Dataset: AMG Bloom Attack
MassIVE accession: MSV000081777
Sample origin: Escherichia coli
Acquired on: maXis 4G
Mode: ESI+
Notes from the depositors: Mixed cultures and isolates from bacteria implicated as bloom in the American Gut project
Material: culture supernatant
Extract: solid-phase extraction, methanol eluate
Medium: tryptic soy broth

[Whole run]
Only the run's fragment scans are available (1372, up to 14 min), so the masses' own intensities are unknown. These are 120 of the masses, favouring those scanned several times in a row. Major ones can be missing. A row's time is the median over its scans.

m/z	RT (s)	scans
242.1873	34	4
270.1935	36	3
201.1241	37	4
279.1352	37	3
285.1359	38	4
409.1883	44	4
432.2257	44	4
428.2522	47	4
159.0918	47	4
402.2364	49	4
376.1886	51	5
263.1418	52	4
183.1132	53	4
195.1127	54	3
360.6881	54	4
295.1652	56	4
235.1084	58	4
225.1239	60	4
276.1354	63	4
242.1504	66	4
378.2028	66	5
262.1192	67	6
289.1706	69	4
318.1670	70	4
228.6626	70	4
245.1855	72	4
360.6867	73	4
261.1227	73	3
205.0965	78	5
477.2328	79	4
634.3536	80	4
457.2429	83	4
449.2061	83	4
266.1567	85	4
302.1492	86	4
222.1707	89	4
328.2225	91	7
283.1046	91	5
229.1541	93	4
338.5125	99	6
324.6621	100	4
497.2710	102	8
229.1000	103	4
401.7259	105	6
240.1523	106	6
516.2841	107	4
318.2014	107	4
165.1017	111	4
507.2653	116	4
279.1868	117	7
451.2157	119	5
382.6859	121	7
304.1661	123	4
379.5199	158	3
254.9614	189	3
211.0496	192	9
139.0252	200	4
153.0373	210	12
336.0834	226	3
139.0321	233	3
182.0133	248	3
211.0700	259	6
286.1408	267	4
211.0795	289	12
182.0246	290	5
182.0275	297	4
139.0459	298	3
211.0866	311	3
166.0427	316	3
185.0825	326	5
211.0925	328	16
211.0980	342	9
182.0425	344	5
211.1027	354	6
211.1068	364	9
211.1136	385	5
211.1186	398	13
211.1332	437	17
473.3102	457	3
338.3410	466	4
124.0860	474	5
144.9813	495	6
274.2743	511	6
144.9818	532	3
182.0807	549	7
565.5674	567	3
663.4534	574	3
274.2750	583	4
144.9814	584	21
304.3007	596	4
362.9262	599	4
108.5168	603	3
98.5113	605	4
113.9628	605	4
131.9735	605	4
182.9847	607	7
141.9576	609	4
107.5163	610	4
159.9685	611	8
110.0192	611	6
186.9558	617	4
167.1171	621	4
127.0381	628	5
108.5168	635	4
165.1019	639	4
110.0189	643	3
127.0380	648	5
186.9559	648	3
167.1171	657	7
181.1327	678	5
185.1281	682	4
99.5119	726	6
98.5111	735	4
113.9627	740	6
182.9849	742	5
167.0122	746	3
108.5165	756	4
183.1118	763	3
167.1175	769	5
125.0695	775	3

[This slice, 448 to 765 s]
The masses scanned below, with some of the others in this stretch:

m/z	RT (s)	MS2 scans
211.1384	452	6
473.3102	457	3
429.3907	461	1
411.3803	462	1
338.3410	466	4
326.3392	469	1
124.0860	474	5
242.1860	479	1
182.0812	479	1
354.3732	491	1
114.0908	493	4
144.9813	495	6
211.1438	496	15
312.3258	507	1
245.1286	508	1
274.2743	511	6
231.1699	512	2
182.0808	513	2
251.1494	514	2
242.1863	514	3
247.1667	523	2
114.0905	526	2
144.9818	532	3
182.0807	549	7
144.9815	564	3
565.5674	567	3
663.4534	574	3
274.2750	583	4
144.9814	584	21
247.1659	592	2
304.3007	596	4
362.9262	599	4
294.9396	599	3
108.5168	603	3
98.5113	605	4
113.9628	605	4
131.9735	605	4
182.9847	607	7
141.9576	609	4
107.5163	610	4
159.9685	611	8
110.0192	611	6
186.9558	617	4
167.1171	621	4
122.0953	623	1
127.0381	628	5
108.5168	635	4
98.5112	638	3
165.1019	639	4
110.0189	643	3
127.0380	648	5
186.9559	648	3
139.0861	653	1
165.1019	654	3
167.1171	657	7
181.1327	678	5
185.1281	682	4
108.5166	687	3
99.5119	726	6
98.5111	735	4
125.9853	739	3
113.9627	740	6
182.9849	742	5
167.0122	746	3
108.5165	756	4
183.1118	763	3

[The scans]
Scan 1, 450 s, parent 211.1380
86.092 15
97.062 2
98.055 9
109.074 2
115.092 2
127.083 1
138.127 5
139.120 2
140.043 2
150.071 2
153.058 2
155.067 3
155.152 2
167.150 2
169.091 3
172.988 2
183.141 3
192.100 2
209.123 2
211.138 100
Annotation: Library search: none. No formula scored well. Mass differences fit CO to 183.141, C3H6 to 169.091.

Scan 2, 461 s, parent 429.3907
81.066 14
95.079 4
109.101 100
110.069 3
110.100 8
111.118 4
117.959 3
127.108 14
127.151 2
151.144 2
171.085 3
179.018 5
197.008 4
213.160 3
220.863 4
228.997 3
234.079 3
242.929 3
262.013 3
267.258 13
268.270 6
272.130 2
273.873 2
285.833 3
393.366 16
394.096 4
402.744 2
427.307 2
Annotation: Tentative composition C26H53O4+. This ion alone may not settle the call. (p = 0.64).
Fragment ions:
  109.101 C8H13+

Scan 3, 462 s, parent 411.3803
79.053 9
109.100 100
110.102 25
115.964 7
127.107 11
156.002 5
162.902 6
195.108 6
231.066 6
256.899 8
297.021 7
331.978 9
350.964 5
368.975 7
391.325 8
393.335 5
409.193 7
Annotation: The ion is C26H51O3+. This scan alone may not settle the call. (p = 0.98).
Fragment ions:
  109.100 C8H13+
  79.053 C6H7+

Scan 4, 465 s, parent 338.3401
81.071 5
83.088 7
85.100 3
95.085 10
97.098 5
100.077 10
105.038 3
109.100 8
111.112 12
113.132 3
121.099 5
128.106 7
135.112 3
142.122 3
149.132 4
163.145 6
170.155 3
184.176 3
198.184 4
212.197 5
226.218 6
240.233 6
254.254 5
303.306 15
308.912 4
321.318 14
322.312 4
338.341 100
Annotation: Likely the lipid FA 22:1 amide (C22H43NO, [M+H]+). (p = 0.75).
Fragment ions:
  338.341 C22H44NO+ precursor
  322.312 C21H40NO+ (CH4 lost)
  321.318 C22H41O+ (NH3 lost)
  303.306 C22H39+ (H2O + NH3 lost)
  240.233 C15H30NO+ (C7H14 lost)
  226.218 C14H28NO+
  198.184 C12H24NO+
  170.155 C10H20NO+
  149.132 C11H17+
  142.122 C8H16NO+
  128.106 C7H14NO+
  121.099 C9H13+
  113.132 C8H17+
  109.100 C8H13+
  100.077 C5H10NO+
  95.085 C7H11+
  85.100 C6H13+
  81.071 C6H9+

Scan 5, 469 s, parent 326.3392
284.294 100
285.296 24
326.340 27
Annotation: C21H44NO+; most likely C21H43NO as [M+H]+. No structure assigned. (p = 0.97). Likely class: Fatty Acyls.
Fragment ions:
  326.340 C21H44NO+ precursor
  284.294 C18H38NO+ (C3H6 lost)
Ranked candidates for C21H43NO [M+H]+:
  0.33 N-propan-2-yloctadecanamide, CCCCCCCCCCCCCCCCCC(=O)NC(C)C
  0.03 16-methyl-N-propan-2-ylheptadecanamide, CC(C)CCCCCCCCCCCCCCC(=O)NC(C)C
  0.64 not listed

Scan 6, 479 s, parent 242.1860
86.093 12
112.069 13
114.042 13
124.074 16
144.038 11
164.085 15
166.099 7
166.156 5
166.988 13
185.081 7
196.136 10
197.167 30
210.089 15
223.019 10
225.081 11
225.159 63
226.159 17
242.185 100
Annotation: Tentative composition C12H24N3O2+. This scan alone may not settle the call.

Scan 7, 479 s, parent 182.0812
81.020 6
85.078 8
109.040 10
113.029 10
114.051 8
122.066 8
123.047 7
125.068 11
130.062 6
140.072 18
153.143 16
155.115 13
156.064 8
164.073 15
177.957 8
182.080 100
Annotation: Tentative composition C9H12NO3+. This scan alone may not settle the call.

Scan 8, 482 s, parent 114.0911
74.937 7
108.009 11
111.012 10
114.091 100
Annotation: The ion is C6H12NO+. This scan alone may not settle the call.

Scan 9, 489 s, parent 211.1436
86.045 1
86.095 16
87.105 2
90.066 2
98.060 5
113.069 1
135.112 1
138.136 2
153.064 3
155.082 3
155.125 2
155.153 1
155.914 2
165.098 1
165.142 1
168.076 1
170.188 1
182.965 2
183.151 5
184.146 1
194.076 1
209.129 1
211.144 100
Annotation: Tentative composition C11H19N2O2+. (p = 0.85).
Fragment ions:
  211.144 C11H19N2O2+ precursor
  155.153 C9H19N2+ (C2O2 lost)
  155.082 C7H11N2O2+ (C4H8 lost)
  153.064 C7H9N2O2+ (C4H10 lost)
  135.112 C5H15N2O2+ (C6H4 lost)
  113.069 C5H9N2O+ (C6H10O lost)
  98.060 C5H8NO+
  86.095 C5H12N+
Ranked candidates for C11H18N2O2 [M+H]+:
  0.07 Cyclo(proline-leucine), CC(C)CC1NC(=O)C2CCCN2C1=O
  0.04 CCCCC1NC(=O)C2CCCN2C1=O
  0.89 not listed

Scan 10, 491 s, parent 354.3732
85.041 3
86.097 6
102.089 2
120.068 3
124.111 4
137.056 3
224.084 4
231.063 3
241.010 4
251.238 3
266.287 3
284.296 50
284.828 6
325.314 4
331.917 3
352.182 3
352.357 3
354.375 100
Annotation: [M+H]+ of C23H47NO; a weak lead is N-undecyldodecanamide, CCCCCCCCCCCNC(=O)CCCCCCCCCCC or something close to it. (p = 0.51).
Fragment ions:
  354.375 C23H48NO+ precursor
  284.296 C18H38NO+ (C5H10 lost)
  124.111 C8H14N+
  102.089 C5H12NO+
  86.097 C5H12N+

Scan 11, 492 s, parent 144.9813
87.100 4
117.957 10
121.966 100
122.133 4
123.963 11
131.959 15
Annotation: Reads as inorganic or metal-containing ion. (p = 0.80)

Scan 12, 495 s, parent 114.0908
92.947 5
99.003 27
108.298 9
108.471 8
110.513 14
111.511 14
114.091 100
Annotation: The ion is C6H12NO+. This scan alone may not settle the call.

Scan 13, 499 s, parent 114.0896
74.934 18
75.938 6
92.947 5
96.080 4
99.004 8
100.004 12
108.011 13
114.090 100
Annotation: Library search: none. No formula scored well. Mass differences fit H2O to 96.080.

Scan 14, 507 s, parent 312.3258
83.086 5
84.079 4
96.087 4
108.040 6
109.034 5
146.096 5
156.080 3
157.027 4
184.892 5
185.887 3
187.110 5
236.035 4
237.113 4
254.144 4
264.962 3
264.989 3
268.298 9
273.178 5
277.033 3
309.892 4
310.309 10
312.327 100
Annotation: Tentative composition C20H42NO+. This scan alone may not settle the call.

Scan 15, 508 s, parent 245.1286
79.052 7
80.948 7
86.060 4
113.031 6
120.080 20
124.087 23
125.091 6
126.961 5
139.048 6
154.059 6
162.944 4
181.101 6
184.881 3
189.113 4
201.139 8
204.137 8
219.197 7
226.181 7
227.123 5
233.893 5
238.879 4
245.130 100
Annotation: Tentative composition C14H17N2O2+.

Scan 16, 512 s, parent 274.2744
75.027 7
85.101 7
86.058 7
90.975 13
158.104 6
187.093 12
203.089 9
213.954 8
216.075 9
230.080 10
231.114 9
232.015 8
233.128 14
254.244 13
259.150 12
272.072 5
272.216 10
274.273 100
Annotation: Tentative composition C16H36NO2+. This scan alone may not settle the call.

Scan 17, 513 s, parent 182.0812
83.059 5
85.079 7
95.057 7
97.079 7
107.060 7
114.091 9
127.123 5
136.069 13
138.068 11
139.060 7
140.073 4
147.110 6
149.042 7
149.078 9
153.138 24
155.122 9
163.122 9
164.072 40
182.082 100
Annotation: Tentative composition C9H12NO3+.

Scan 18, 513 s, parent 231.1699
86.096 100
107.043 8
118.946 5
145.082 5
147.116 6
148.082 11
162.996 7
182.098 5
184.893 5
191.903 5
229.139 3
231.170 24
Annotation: C11H23N2O3+; most likely C11H22N2O3 as [M+H]+. No structure assigned. (p = 0.88). Likely class: Carboxylic acids and derivatives. This scan alone may not settle the call.
Fragment ions:
  231.170 C11H23N2O3+ precursor
  86.096 C5H12N+

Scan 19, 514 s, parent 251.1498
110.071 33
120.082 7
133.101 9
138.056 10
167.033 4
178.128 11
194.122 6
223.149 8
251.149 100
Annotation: C12H19N4O2+; most likely C12H18N4O2 as [M+H]+. No structure assigned. (p = 0.85). Likely class: Carboxylic acids and derivatives. This scan alone may not settle the call.
Fragment ions:
  251.149 C12H19N4O2+ precursor
  138.056 C7H8NO2+
  133.101 C10H13+
  110.071 C5H8N3+
Ranked candidates:
  0.06 Histidinyl-Isoleucine, CCC(C)C(NC(=O)C(N)Cc1c[nH]cn1)C(=O)O as [M+H-H2O]+
  0.05 Cyclo(histidyl-leucyl), CC(C)CC1NC(=O)C(Cc2cnc[nH]2)NC1=O as [M+H]+
  0.89 not listed

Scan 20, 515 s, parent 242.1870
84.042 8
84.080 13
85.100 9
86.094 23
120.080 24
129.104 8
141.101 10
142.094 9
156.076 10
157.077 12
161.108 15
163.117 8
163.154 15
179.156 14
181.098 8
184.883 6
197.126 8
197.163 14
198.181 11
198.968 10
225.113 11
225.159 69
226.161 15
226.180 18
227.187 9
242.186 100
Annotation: The ion is C12H24N3O2+. This scan alone may not settle the call.

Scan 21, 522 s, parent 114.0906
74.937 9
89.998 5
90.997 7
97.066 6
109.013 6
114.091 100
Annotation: Tentative composition C6H12NO+. This scan alone may not settle the call.

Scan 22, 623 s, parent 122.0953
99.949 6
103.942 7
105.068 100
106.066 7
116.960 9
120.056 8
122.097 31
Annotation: The ion is C8H12N+. (p = 0.99). Likely class: Benzene and substituted derivatives.
Fragment ions:
  122.097 C8H12N+ precursor
  106.066 C7H8N+ (CH4 lost)
  105.068 C8H9+ (NH3 lost)

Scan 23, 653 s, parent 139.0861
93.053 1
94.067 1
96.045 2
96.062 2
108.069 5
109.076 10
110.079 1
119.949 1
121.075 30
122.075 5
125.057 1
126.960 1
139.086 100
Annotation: C7H11N2O+; most likely C7H10N2O as [M+H]+. No structure assigned. (p = 0.92).
Fragment ions:
  139.086 C7H11N2O+ precursor
  121.075 C7H9N2+ (H2O lost)
  109.076 C6H9N2+ (CH2O lost)
  96.045 C5H6NO+ (C2H5N lost)
Ranked candidates for C7H10N2O [M+H]+:
  0.16 2-(3-methylpyrazin-2-yl)ethanol, Cc1nccnc1CCO
  0.16 2-(6-methylpyrazin-2-yl)ethanol, Cc1cncc(CCO)n1
  0.05 2-(5-methylpyrazin-2-yl)ethanol, Cc1cnc(CCO)cn1
  0.03 3-(2-methyl-1H-imidazol-5-yl)prop-2-en-1-ol, Cc1ncc(C=CCO)[nH]1
  0.60 not listed

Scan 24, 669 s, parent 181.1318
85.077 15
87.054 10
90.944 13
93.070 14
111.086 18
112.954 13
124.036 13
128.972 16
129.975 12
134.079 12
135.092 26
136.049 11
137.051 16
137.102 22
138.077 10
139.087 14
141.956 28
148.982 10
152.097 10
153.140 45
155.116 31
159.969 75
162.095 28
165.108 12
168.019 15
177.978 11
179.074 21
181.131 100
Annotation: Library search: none. No formula scored well. Small ions: 93.070 C7H9+, 87.054 C3H7N2O+, 85.077 C4H9N2+.

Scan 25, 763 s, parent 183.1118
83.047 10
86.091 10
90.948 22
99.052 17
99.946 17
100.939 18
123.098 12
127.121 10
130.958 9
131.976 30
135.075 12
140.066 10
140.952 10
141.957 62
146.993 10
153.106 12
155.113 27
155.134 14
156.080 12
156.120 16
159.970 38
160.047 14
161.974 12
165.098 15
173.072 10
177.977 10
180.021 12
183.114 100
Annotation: Tentative composition C9H15N2O2+. This scan alone may not settle the call. Some main peaks are unassigned, so the spectrum may be mixed.

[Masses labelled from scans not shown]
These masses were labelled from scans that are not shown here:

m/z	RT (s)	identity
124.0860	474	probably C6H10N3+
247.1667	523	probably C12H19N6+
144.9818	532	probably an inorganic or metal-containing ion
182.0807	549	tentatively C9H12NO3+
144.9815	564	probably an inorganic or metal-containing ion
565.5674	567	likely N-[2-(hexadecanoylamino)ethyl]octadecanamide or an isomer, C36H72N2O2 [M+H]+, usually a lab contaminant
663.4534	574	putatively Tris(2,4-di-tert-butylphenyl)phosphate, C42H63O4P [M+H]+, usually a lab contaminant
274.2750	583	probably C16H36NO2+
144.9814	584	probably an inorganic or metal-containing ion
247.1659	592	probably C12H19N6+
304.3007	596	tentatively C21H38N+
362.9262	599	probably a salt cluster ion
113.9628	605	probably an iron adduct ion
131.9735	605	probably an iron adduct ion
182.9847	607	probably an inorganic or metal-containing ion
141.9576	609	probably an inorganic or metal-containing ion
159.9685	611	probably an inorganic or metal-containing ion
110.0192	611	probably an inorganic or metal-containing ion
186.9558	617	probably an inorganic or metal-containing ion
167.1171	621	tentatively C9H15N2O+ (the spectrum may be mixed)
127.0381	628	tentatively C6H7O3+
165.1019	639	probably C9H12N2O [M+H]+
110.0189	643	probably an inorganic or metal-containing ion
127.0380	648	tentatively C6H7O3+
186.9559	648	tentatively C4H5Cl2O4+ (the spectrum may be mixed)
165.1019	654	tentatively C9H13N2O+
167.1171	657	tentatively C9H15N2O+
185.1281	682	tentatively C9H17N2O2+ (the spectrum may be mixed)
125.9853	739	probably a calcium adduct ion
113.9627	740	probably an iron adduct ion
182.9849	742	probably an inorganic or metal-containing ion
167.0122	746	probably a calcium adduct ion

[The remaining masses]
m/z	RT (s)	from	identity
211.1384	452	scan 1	unassigned
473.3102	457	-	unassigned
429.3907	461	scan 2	tentatively C26H53O4+
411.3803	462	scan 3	probably C26H51O3+
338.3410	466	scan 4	likely FA 22:1 amide, C22H43NO [M+H]+, usually a lab contaminant
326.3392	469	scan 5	probably C21H43NO [M+H]+
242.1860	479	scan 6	tentatively C12H24N3O2+
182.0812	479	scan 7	tentatively C9H12NO3+
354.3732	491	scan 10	tentatively N-undecyldodecanamide or an isomer, C23H47NO [M+H]+
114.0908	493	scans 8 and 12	probably C6H12NO+
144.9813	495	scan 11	probably an inorganic or metal-containing ion
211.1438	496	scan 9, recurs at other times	tentatively C11H19N2O2+ (perhaps background, or a peak's tail)
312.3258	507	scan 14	tentatively C20H42NO+
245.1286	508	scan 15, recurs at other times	tentatively C14H17N2O2+ (perhaps background, or a peak's tail)
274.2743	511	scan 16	tentatively C16H36NO2+
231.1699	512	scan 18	probably C11H22N2O3 [M+H]+
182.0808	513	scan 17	tentatively C9H12NO3+
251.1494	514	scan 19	probably C12H18N4O2 [M+H]+
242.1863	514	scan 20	probably C12H24N3O2+
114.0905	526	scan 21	tentatively C6H12NO+
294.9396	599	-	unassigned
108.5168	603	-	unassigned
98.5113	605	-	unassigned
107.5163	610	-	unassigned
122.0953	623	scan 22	C8H12N+
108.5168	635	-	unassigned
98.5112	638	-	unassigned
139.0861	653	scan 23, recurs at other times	probably C7H10N2O [M+H]+ (perhaps background, or a peak's tail)
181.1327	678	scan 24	unassigned
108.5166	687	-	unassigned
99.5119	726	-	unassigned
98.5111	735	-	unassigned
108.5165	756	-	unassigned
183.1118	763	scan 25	tentatively C9H15N2O2+ (the spectrum may be mixed)